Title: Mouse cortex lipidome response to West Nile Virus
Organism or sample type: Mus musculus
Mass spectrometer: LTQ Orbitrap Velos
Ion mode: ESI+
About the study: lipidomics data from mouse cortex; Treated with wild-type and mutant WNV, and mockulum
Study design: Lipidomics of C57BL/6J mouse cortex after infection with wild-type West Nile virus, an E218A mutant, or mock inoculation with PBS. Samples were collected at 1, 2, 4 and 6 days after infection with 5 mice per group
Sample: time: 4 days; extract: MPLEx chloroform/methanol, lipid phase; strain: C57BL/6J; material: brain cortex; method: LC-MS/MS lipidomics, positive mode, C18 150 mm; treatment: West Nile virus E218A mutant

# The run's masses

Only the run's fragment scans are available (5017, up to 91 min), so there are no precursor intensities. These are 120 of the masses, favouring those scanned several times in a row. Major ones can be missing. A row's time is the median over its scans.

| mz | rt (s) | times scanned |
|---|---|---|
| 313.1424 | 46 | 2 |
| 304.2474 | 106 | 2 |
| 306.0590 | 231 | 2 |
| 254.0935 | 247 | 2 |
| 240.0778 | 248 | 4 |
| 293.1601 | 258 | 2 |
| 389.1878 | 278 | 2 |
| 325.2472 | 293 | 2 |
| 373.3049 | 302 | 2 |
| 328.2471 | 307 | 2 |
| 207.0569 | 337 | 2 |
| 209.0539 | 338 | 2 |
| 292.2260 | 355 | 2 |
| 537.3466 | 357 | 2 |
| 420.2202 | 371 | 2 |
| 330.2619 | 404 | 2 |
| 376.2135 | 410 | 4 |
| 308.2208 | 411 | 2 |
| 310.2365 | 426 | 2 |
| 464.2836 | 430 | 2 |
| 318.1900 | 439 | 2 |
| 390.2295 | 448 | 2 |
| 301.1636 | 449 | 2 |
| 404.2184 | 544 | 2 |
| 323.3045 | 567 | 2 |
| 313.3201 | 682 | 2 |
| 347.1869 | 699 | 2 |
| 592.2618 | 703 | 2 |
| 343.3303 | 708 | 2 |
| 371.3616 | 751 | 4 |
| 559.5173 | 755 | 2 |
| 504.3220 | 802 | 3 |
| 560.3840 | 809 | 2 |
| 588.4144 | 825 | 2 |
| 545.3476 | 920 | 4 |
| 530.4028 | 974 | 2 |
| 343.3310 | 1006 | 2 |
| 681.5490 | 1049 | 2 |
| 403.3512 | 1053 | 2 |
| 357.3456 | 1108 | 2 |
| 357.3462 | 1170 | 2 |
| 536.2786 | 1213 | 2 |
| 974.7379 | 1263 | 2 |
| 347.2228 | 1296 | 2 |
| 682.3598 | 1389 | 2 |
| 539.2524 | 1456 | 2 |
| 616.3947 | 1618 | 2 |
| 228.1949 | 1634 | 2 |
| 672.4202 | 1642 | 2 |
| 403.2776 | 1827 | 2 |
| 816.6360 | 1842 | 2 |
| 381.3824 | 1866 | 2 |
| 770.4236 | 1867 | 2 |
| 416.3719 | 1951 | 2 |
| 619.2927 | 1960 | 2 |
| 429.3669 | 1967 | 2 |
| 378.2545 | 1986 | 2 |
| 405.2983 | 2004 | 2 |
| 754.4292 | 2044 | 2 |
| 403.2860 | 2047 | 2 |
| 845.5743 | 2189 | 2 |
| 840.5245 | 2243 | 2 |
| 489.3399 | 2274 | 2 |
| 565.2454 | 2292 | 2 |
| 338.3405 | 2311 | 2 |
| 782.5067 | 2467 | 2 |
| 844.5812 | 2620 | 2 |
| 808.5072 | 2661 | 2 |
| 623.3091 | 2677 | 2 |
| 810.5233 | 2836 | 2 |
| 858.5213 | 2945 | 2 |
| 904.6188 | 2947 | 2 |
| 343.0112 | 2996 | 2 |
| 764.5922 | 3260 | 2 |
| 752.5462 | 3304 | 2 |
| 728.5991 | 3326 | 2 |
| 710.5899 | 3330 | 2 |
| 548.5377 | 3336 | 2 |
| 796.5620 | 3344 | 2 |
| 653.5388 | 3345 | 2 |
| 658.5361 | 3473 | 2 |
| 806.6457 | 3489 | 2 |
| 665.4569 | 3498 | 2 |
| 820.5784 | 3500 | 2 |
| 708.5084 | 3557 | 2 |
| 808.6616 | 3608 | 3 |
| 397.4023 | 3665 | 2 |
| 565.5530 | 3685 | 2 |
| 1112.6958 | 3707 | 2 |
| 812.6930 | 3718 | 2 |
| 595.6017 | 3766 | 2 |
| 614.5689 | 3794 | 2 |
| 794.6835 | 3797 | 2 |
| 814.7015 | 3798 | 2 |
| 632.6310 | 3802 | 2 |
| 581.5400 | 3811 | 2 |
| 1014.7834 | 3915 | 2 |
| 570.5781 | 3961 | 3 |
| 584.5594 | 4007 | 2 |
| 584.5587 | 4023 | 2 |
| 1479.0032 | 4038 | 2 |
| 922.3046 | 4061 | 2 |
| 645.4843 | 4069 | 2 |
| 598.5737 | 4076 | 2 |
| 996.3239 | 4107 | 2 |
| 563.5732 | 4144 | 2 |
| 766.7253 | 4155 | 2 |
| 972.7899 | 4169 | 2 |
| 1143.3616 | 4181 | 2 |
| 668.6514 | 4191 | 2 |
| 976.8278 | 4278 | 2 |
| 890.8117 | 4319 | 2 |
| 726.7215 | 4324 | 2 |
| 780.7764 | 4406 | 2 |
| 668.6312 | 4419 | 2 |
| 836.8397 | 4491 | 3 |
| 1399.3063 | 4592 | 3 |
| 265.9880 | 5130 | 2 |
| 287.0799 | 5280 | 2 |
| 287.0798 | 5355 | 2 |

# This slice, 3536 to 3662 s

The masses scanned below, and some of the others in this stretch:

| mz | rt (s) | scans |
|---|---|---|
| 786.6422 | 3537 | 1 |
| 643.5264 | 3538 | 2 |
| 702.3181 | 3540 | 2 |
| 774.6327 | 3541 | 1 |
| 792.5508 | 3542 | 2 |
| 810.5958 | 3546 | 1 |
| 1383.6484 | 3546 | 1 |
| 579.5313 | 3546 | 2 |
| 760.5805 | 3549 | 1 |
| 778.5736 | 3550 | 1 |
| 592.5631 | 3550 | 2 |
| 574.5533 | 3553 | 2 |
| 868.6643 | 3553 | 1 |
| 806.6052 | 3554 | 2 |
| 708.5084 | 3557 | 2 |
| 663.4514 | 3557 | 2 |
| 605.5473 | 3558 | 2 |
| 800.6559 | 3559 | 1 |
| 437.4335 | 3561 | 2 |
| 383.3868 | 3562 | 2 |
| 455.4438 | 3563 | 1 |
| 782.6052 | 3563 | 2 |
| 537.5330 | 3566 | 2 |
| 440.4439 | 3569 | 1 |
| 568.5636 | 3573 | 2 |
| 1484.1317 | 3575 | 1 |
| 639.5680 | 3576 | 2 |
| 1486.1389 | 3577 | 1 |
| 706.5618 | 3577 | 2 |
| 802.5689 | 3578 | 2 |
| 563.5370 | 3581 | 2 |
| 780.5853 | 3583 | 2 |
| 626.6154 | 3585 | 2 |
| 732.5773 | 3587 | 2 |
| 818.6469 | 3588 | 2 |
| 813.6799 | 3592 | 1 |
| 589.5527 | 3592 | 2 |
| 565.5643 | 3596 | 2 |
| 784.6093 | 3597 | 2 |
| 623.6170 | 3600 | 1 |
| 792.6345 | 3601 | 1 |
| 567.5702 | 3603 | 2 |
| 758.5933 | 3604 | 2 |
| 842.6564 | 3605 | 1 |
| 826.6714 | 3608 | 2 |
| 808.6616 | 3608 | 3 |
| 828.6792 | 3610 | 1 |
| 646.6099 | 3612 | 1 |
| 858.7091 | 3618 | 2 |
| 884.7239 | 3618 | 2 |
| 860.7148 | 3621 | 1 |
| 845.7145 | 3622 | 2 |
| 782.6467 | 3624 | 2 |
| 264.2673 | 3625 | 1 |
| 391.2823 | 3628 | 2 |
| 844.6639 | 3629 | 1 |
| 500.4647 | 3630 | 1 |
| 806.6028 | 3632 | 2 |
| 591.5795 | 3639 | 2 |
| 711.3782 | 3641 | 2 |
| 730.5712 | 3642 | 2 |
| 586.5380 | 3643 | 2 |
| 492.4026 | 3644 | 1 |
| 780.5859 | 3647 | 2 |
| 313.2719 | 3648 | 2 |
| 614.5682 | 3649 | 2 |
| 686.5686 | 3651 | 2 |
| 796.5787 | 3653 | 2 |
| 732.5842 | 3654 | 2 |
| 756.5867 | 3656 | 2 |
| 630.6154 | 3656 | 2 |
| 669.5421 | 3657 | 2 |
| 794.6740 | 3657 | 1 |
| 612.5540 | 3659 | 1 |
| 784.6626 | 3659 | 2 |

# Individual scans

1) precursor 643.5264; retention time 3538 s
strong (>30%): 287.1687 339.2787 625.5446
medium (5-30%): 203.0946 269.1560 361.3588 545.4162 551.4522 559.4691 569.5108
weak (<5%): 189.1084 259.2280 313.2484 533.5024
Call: The ion is C41H71O5+. A better scan would help confirm this. Some main peaks are unassigned, so the spectrum may be mixed.

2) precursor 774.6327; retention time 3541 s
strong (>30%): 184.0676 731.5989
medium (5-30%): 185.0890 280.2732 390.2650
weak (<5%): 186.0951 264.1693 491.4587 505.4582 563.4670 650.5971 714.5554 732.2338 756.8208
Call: Tentative composition C44H89NO7P+.

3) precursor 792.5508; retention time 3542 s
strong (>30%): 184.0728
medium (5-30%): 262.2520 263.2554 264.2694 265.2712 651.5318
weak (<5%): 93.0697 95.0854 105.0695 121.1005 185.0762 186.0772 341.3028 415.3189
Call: The ion is C45H79NO8P+. Likely class: Glycerophospholipids. A better scan would help confirm this.
Annotated peaks:
184.0728 C5H15NO4P+
262.2520 C18H32N+
415.3189 C27H43O3+

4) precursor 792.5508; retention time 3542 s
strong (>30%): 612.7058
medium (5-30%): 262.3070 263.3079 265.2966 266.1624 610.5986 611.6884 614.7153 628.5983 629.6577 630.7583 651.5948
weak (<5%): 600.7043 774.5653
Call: Tentative composition C45H79NO8P+.

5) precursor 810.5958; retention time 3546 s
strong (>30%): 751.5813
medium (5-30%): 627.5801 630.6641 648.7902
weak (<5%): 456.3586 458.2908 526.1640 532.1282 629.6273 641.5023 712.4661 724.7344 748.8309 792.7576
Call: Tentative composition C46H85NO8P+.

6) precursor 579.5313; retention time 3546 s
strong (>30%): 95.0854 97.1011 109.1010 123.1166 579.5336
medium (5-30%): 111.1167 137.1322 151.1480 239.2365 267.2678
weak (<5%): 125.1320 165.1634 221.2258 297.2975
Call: Tentative composition C37H71O4+.
Annotated peaks:
95.0854 C7H11+
97.1011 C7H13+
109.1010 C8H13+
111.1167 C8H15+
123.1166 C9H15+
125.1320 C9H17+
137.1322 C10H17+
151.1480 C11H19+
165.1634 C12H21+
221.2258 C16H29+
239.2365 C16H31O+
267.2678 C18H35O+
579.5336 C37H71O4+ (precursor)

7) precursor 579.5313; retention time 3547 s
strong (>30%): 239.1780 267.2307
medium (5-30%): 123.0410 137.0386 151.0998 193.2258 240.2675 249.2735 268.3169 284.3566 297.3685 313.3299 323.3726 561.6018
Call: Tentative composition C37H71O4+.
Annotated peaks:
239.1780 C18H23+
267.2307 C17H31O2+

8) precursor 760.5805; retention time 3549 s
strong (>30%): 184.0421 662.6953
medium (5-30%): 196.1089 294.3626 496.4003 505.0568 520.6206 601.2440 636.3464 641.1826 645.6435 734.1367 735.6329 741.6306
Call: Tentative composition C42H83NO8P+.

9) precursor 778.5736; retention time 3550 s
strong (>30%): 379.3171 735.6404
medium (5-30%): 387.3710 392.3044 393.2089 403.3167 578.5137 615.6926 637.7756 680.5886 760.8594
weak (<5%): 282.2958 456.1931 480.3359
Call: The ion is C45H81NO7P+. A better scan would help confirm this.

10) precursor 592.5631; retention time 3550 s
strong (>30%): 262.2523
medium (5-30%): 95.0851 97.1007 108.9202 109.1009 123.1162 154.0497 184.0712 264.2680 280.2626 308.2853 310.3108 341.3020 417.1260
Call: C38H74NO3+; most likely C38H73NO3 as [M+H]+. No structure assigned.
Annotated peaks:
95.0851 C7H11+
97.1007 C7H13+
109.1009 C8H13+
123.1162 C9H15+
262.2523 C18H32N+
264.2680 C18H34N+
280.2626 C18H34NO+
310.3108 C20H40NO+

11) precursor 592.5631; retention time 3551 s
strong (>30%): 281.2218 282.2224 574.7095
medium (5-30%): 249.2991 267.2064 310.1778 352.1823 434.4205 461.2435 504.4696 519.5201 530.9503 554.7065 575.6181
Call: The ion is C38H74NO3+. A better scan would help confirm this.

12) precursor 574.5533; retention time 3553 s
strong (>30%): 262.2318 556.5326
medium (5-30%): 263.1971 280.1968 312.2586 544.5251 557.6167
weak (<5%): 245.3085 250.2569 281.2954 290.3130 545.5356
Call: The ion is C38H72NO2+. A better scan would help confirm this. Some main peaks are unassigned, so the spectrum may be mixed.

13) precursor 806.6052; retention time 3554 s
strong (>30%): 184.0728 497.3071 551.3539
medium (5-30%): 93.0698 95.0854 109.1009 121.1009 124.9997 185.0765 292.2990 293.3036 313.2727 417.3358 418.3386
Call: Tentative composition C47H85NO7P+. A better scan would help confirm this.

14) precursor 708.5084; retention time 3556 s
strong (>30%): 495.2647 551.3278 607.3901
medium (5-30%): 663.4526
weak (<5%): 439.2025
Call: Losses from the precursor: C2H7N to 663.4526. Candidate ion formulas, none certain: C44H71NO4P+, score 0.13.

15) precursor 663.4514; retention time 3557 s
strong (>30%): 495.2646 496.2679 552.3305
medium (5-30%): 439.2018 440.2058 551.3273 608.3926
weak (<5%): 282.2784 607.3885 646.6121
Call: Likely Tris(2,4-di-tert-butylphenyl)phosphate, CC(C)(C)c1ccc(OP(=O)(Oc2ccc(C(C)(C)C)cc2C(C)(C)C)Oc2ccc(C(C)(C)C)cc2C(C)(C)C)c(C(C)(C)C)c1 (C42H63O4P, [M+H]+). Some main peaks are unassigned, so the spectrum may be mixed.

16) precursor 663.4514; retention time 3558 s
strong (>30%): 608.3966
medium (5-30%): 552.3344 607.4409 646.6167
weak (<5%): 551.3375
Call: Likely Tris(2,4-di-tert-butylphenyl)phosphate, CC(C)(C)c1ccc(OP(=O)(Oc2ccc(C(C)(C)C)cc2C(C)(C)C)Oc2ccc(C(C)(C)C)cc2C(C)(C)C)c(C(C)(C)C)c1 (C42H63O4P, [M+H]+). Likely class: Organic phosphoric acids and derivatives. A better scan would help confirm this.
Chance of each structure for C42H63O4P [M+H]+:
Tris(2,4-di-tert-butylphenyl)phosphate, CC(C)(C)c1ccc(OP(=O)(Oc2ccc(C(C)(C)C)cc2C(C)(C)C)Oc2ccc(C(C)(C)C)cc2C(C)(C)C)c(C(C)(C)C)c1 0.71
none of these 0.29
Annotated peaks:
552.3344 C34H49O4P+•
608.3966 C38H57O4P+•

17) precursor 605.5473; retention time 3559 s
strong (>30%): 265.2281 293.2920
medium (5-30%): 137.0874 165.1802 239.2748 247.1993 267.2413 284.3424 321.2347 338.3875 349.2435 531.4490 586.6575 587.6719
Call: The ion is C39H73O4+. A better scan would help confirm this.

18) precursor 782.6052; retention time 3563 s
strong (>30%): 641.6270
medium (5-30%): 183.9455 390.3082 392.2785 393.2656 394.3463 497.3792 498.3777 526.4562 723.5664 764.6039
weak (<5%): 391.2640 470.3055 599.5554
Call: Tentative composition C45H85NO7P+. A better scan would help confirm this.

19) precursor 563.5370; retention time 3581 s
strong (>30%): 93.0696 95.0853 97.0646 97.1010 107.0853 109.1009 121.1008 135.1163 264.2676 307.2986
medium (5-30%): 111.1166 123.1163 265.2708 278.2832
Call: Candidate ion formulas, none certain: C37H71O3+, score 0.60. The first would be C37H70O3 as [M+H]+. If C37H71O3+: peaks explained: 307.2986 C21H39O+, 135.1163 C10H15+, 123.1163 C9H15+, 121.1008 C9H13+, 111.1166 C8H15+, 109.1009 C8H13+, 107.0853 C8H11+, 97.1010 C7H13+, 97.0646 C6H9O+, 95.0853 C7H11+, 93.0696 C7H9+. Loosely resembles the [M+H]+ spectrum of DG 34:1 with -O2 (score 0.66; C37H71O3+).

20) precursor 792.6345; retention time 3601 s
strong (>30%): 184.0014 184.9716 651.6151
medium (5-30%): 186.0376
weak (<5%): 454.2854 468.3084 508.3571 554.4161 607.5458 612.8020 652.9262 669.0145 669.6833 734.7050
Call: Tentative composition C44H89NO8P+. What was isolated is the M+2 isotope of that ion.

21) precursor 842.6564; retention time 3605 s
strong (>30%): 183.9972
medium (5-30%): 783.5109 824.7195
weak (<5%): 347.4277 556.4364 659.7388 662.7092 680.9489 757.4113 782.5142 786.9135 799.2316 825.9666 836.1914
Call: Tentative composition C48H93NO8P+. A better scan would help confirm this. Some main peaks are unassigned, so the spectrum may be mixed.

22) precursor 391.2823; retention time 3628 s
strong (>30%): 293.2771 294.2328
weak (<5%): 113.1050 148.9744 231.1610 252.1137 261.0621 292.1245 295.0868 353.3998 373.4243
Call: Tentative composition C24H39O4+.
Chance of each structure:
cholic acid, CC(CCC(=O)O)C1CCC2C3C(O)CC4CC(O)CCC4(C)C3CC(O)C12C as [M+H-H2O]+ 0.33
Dioctyl Phthalate, CCCCCCCCOC(=O)c1ccccc1C(=O)OCCCCCCCC as [M+H]+ 0.03
none of these 0.64
Annotated peaks:
294.2328 C22H30+•

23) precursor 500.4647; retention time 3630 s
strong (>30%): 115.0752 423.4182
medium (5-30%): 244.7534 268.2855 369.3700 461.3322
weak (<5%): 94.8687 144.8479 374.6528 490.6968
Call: Candidate ion formulas, none certain: C30H62NO4+, score 0.71. If C30H62NO4+: assigned product ions: 423.4182 C28H55O2+, 115.0752 C6H11O2+.

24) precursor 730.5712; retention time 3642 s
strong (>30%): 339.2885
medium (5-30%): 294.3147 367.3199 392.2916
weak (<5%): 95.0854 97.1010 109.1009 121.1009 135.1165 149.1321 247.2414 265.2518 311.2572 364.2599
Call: The ion is C41H81NO7P+. Likely class: Glycerophospholipids.
Annotated peaks:
294.3147 C20H40N+
339.2885 C21H39O3+
367.3199 C23H43O3+
392.2916 C20H43NO4P+

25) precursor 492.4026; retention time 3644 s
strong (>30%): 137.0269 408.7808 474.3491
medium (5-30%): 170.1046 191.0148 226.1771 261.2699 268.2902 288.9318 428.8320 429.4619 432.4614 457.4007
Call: Tentative composition C30H54NO4+. A better scan would help confirm this.

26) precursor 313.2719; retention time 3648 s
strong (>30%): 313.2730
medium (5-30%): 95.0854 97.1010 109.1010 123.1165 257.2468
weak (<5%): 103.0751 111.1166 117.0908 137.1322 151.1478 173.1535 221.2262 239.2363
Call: The ion is C19H37O3+. Likely class: Glycerolipids.
Annotated peaks:
95.0854 C7H11+
97.1010 C7H13+
103.0751 C5H11O2+
109.1010 C8H13+
111.1166 C8H15+
117.0908 C6H13O2+ loss of C13H24O
123.1165 C9H15+ loss of C10H22O3
137.1322 C10H17+ loss of C9H20O3
151.1478 C11H19+ loss of C8H18O3
173.1535 C10H21O2+ loss of C9H16O
221.2262 C16H29+ loss of C3H8O3
239.2363 C16H31O+ loss of C3H6O2
257.2468 C16H33O2+ loss of C3H4O
313.2730 C19H37O3+ (precursor)

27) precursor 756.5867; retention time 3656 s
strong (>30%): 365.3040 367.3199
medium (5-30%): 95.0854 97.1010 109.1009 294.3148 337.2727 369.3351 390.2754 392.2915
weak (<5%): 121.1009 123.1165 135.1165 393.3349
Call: The ion is C43H83NO7P+. Likely class: Glycerophospholipids.
Annotated peaks:
95.0854 C7H11+
97.1010 C7H13+
109.1009 C8H13+
121.1009 C9H13+
294.3148 C20H40N+
337.2727 C21H37O3+
365.3040 C23H41O3+
367.3199 C23H43O3+
369.3351 C23H45O3+
390.2754 C20H41NO4P+
392.2915 C20H43NO4P+

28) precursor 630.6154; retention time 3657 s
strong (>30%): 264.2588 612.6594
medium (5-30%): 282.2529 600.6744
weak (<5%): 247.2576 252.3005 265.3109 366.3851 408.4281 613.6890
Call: The ion is C42H80NO2+. A better scan would help confirm this. Some main peaks are unassigned, so the spectrum may be mixed.

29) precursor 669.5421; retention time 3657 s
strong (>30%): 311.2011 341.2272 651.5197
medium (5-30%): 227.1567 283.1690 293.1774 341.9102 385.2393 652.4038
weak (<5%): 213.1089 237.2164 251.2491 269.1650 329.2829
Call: Tentative composition C43H73O5+.
Annotated peaks:
283.1690 C19H23O2+
311.2011 C21H27O2+
341.2272 C26H29+

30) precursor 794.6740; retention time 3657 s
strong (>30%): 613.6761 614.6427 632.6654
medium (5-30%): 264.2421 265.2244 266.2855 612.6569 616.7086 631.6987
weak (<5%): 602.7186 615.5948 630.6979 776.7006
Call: Tentative composition C48H90NO7+. What was isolated is the M+2 isotope of that ion.

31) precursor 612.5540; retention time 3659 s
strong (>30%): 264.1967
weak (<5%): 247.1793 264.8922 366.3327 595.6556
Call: Tentative composition C37H74NO5+.

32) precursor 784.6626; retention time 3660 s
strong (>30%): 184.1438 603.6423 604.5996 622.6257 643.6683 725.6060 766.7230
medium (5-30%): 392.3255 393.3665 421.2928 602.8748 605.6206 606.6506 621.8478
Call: Tentative composition C46H90NO8+.

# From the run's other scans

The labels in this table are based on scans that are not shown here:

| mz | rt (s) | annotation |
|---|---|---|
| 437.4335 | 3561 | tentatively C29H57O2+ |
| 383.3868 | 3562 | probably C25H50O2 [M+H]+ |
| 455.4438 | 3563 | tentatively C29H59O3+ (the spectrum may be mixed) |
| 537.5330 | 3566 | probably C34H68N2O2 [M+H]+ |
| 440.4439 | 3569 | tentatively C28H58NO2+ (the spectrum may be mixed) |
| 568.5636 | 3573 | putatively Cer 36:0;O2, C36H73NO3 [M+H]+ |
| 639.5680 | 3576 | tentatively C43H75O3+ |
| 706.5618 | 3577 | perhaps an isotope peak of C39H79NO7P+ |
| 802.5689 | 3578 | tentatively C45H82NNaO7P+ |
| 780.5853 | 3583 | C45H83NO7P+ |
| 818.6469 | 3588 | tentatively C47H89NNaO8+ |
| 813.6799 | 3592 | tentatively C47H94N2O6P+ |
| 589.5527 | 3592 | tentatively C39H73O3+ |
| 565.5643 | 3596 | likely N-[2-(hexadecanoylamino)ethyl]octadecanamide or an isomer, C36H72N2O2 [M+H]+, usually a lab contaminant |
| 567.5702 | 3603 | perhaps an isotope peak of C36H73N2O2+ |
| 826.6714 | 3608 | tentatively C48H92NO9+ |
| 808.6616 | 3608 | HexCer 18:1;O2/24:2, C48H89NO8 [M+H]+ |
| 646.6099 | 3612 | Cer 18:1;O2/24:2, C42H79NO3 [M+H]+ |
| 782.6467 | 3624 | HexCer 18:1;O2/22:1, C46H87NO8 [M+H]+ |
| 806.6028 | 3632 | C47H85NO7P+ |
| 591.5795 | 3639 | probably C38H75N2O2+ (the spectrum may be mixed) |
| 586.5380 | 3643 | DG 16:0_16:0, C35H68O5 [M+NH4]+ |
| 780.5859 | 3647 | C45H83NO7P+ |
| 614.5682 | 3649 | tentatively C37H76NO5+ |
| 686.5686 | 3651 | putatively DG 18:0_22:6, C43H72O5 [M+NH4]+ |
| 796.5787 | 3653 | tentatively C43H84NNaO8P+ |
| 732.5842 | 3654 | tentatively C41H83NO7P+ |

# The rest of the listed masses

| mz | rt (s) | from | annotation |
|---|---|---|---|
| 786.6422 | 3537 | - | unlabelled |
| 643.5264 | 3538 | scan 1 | probably C41H71O5+ (the spectrum may be mixed) |
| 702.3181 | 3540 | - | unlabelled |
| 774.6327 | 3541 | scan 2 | tentatively C44H89NO7P+ |
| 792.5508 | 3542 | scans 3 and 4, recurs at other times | probably C45H79NO8P+ (perhaps background, or a peak's tail) |
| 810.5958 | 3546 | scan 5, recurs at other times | tentatively C46H85NO8P+ (perhaps background, or a peak's tail) |
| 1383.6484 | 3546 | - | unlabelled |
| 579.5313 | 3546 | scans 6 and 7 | tentatively C37H71O4+ |
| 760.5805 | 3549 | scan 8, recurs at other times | tentatively C42H83NO8P+ (perhaps background, or a peak's tail) |
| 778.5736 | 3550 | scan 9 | probably C45H81NO7P+ |
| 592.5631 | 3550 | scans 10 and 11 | probably C38H73NO3 [M+H]+ |
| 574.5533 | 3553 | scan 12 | probably C38H72NO2+ (the spectrum may be mixed) |
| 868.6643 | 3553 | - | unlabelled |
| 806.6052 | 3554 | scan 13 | tentatively C47H85NO7P+ |
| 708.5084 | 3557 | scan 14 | unlabelled |
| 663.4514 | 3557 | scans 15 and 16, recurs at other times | likely Tris(2,4-di-tert-butylphenyl)phosphate, C42H63O4P [M+H]+ (the spectrum may be mixed), usually a lab contaminant (perhaps background, or a peak's tail) |
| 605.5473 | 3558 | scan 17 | probably C39H73O4+ |
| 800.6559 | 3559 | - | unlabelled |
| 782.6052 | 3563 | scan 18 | tentatively C45H85NO7P+ |
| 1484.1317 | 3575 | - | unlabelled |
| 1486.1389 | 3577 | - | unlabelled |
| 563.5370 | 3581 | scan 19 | unlabelled |
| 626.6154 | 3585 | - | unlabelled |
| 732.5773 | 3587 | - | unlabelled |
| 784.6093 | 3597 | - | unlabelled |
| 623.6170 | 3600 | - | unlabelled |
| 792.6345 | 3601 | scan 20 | perhaps an isotope peak of C44H89NO8P+ |
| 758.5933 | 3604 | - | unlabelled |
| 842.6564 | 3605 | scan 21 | tentatively C48H93NO8P+ (the spectrum may be mixed) |
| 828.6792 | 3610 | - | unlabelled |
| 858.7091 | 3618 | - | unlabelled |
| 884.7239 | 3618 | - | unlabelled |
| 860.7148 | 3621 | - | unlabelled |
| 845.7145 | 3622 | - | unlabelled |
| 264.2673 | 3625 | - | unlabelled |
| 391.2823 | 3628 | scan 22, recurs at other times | tentatively C24H39O4+ (perhaps background, or a peak's tail) |
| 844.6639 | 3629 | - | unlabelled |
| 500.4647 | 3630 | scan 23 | unlabelled |
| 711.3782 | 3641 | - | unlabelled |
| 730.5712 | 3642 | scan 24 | C41H81NO7P+ |
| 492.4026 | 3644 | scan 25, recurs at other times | tentatively C30H54NO4+ (perhaps background, or a peak's tail) |
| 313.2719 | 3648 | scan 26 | C19H37O3+ |
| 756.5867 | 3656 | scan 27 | C43H83NO7P+ |
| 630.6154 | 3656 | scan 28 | probably C42H80NO2+ (the spectrum may be mixed) |
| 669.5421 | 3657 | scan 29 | tentatively C43H73O5+ |
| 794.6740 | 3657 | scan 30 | perhaps an isotope peak of C48H90NO7+ |
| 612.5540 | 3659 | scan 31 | tentatively C37H74NO5+ |
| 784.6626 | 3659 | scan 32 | tentatively C46H90NO8+ |